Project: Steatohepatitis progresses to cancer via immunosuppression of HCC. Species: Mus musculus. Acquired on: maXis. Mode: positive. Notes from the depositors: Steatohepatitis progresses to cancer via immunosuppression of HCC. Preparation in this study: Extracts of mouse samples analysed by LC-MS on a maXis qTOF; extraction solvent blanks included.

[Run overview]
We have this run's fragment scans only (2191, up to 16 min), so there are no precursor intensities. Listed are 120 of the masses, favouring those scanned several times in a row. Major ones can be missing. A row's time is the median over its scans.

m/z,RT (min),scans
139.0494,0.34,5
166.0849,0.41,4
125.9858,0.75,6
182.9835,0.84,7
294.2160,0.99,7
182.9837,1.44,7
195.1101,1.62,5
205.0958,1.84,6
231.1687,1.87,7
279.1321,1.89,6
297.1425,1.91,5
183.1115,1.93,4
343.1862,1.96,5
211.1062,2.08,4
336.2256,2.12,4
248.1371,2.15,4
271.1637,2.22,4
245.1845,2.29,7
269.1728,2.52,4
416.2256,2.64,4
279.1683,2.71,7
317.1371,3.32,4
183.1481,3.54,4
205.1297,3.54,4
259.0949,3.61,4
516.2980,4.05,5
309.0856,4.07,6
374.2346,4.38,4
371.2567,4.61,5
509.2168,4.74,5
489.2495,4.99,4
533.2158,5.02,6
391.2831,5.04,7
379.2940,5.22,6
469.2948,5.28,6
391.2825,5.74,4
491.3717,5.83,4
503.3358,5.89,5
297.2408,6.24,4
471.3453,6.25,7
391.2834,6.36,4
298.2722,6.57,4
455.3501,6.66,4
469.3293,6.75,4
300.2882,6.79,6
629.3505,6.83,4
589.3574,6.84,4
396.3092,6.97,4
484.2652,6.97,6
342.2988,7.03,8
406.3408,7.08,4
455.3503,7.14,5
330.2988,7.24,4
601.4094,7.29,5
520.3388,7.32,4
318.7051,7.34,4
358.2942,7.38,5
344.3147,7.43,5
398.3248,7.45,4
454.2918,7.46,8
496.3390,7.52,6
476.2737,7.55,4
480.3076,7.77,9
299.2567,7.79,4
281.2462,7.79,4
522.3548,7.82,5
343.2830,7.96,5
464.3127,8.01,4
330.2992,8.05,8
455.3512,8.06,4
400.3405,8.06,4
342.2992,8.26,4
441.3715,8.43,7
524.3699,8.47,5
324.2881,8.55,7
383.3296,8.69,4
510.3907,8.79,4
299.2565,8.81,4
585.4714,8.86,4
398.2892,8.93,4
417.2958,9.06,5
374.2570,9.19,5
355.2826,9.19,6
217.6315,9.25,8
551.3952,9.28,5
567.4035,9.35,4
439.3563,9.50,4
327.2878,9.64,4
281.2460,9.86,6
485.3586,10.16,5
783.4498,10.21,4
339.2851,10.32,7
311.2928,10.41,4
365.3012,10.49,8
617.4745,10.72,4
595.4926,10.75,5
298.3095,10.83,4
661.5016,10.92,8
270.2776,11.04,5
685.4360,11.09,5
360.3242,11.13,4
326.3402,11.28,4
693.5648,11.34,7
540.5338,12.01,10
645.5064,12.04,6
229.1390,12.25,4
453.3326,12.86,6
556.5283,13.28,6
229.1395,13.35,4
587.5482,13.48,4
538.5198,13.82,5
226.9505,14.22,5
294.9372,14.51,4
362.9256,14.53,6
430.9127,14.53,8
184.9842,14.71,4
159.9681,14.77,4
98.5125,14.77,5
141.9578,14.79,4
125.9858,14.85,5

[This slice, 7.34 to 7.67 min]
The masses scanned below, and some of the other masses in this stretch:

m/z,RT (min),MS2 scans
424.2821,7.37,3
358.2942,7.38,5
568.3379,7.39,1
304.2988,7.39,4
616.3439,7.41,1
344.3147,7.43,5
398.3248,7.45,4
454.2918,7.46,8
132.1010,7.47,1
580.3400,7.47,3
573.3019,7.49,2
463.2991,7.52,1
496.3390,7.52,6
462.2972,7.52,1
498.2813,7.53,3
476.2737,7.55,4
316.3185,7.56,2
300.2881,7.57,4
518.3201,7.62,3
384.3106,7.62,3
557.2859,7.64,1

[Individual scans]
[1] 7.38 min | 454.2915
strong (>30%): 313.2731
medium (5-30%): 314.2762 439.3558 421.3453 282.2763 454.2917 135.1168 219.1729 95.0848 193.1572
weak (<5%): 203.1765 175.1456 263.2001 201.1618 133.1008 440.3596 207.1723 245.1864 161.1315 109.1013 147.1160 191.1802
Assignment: lysophosphatidylethanolamine; LPE 16:0; C21H44NO7P; [M+H]+.

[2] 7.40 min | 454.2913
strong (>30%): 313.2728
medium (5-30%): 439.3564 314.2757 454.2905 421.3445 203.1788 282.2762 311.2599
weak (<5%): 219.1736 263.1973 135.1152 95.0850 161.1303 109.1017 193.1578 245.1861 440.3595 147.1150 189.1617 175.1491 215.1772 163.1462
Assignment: Fragments are those of a lysophosphatidylethanolamine. Mass fits LPE 16:0, C21H44NO7P, as [M+H]+.

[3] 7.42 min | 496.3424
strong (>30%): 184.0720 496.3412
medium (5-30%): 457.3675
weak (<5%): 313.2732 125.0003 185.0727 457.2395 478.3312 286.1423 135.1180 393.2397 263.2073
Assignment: Fragments: 313.2732 C19H37O3+, 184.0720 C5H15NO4P+. Best ion formula, uncertain: C24H51NO7P+. (p = 0.87)

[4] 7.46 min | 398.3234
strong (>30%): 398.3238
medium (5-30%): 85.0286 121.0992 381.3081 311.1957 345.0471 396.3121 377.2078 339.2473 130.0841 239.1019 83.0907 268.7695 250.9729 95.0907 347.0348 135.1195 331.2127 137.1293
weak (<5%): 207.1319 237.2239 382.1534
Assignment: Peaks explained: 121.0992 C9H13+, 85.0286 C4H5O2+. Best ion formula, uncertain: C23H44NO4+.

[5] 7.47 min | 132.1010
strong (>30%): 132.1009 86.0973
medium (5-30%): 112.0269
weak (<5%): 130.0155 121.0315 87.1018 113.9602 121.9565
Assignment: [M+H]+ of C6H13NO2; a weak lead is Leucine, CC(C)CC(N)C(=O)O or something close to it. (p = 0.61) Likely class: Carboxylic acids and derivatives.

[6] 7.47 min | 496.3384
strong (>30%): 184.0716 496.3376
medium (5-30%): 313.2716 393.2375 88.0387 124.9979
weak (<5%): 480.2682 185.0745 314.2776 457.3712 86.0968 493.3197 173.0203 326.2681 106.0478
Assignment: The ion is C24H51NO7P+. (p = 1.00) Likely class: Glycerophospholipids.

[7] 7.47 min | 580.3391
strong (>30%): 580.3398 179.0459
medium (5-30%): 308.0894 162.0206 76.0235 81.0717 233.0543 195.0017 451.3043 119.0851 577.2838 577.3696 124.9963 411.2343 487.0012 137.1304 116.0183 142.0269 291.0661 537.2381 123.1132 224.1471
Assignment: Ion C30H50N3O6S+, likely [M+H]+ of C30H49N3O6S; structure open. (p = 0.75).
Chance of each structure for C30H49N3O6S [M+H]+: 38% CC(C)=CCCC(C)=CCCC(C)=CCCC(C)=CCNC(CCC(=O)NC(CS)C(=O)NCC(=O)O)C(=O)O; 24% CC(C)=CCCC(C)=CCCC(C)=CCCC(C)=CCSCC(NC(=O)CCC(N)C(=O)O)C(=O)NCC(=O)O; 38% something else

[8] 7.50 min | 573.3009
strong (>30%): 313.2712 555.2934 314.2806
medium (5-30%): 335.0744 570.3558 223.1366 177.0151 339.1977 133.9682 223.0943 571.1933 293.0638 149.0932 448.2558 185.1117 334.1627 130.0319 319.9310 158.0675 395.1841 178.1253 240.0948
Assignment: A weak lead: LPI 16:0, C25H49O12P, [M+H]+. (p = 0.58)

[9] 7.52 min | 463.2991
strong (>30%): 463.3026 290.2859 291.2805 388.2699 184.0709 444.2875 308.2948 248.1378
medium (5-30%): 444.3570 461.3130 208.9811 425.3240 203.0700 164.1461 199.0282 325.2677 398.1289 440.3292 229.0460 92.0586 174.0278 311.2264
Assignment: Neutral losses: C2H5NO2 to 388.2699.

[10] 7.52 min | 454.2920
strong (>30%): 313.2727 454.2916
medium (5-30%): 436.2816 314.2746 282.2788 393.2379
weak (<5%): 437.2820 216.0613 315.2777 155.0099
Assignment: [M+H]+ of LPE 16:0, C21H44NO7P (rule-based lipid annotation).

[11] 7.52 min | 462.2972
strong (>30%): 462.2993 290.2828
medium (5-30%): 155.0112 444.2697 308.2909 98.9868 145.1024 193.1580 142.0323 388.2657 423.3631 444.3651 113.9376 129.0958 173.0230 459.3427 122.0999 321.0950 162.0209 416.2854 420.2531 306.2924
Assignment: Best ion formula, uncertain: C23H45NO6P+. This scan alone may not settle the call.

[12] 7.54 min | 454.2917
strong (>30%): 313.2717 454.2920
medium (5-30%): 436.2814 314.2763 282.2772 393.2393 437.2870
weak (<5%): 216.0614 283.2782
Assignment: Peaks explained: 436.2814 C21H43NO6P+, 313.2717 C19H37O3+, 282.2772 C18H36NO+. [M+H]+ of LPE 16:0, C21H44NO7P (rule-based lipid annotation).

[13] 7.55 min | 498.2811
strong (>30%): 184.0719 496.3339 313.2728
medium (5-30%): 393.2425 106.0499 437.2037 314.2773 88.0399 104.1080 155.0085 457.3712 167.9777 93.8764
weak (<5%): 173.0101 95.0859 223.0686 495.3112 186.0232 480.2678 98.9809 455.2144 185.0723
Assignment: Fragment formulas: 313.2728 C19H37O3+, 184.0719 C5H15NO4P+. A weak lead: LPS 16:0, C22H44NO9P, [M+H]+. (p = 0.65)

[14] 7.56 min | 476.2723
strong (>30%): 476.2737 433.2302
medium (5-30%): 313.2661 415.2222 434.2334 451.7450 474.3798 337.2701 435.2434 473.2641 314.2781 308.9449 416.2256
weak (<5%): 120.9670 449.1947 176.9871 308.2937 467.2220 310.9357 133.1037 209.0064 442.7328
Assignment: A weak lead: LPE 16:0, C21H44NO7P, [M+Na]+. (p = 0.52)

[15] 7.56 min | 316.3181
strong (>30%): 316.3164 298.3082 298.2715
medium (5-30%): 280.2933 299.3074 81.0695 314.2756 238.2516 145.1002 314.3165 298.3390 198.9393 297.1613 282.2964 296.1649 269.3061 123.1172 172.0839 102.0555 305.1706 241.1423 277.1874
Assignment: The ion is C19H42NO2+. This scan alone may not settle the call.

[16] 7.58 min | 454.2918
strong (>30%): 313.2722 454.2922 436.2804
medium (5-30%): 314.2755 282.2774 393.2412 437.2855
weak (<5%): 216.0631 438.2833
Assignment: LPE 16:0, C21H44NO7P, [M+H]+; lysophosphatidylethanolamine by its class-specific fragments.

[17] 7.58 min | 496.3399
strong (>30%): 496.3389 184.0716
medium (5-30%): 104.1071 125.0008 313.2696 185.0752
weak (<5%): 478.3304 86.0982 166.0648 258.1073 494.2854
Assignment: LPC 16:0, C24H50NO7P, [M+H]+; lysophosphatidylcholine by its class-specific fragments. The spectrum gives chain length, not branching or attachment site.

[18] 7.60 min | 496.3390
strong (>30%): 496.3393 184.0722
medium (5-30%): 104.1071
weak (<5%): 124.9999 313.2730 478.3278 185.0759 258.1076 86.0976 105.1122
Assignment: LPC 16:0, C24H50NO7P, [M+H]+; lysophosphatidylcholine by its class-specific fragments.

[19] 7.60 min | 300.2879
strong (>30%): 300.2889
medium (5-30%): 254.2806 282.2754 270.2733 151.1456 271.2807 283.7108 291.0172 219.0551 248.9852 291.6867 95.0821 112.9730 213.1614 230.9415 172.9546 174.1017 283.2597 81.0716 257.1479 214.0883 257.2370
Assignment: The ion is C18H38NO2+.

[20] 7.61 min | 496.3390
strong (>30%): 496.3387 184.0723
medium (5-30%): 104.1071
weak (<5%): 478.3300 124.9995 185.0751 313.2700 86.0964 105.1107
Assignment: [M+H]+ of LPC 16:0, C24H50NO7P (rule-based lipid annotation). The spectrum gives chain length, not branching or attachment site.

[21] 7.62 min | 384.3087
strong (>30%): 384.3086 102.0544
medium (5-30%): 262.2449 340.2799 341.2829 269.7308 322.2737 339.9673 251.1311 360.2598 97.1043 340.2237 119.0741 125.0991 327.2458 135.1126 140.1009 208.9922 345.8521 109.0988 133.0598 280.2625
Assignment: Assigned ions: 340.2799 C20H38NO3+, 322.2737 C20H36NO2+, 102.0544 C4H8NO2+. Best ion formula, uncertain: C22H42NO4+.

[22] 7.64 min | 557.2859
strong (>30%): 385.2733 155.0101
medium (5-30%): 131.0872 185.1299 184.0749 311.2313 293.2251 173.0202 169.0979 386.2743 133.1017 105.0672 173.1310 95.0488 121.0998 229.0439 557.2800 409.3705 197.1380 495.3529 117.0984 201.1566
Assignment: Probably LPG 22:6, C28H45O9P, as [M+H]+. (p = 0.75)

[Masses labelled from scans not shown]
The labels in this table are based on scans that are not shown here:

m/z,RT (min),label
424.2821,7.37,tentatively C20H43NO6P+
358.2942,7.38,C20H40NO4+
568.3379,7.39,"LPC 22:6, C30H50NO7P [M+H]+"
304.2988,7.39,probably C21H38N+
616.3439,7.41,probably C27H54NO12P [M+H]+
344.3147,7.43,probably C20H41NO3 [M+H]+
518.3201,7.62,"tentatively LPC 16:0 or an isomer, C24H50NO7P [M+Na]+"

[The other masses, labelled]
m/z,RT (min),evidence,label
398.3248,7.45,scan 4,tentatively C23H44NO4+
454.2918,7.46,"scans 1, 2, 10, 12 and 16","LPE 16:0, C21H44NO7P [M+H]+"
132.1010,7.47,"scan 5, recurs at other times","tentatively Leucine or an isomer, C6H13NO2 [M+H]+ (perhaps background, or a peak's tail)"
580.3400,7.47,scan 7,probably C30H49N3O6S [M+H]+
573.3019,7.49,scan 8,"tentatively LPI 16:0, C25H49O12P [M+H]+"
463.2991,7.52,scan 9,unknown
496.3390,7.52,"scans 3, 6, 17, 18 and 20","LPC 16:0, C24H50NO7P [M+H]+"
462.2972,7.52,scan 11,tentatively C23H45NO6P+
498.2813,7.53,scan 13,"tentatively LPS 16:0, C22H44NO9P [M+H]+"
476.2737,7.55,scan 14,"tentatively LPE 16:0, C21H44NO7P [M+Na]+"
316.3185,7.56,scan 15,probably C19H42NO2+
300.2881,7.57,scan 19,probably C18H38NO2+
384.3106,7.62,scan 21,tentatively C22H42NO4+
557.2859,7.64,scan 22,"likely LPG 22:6, C28H45O9P [M+H]+"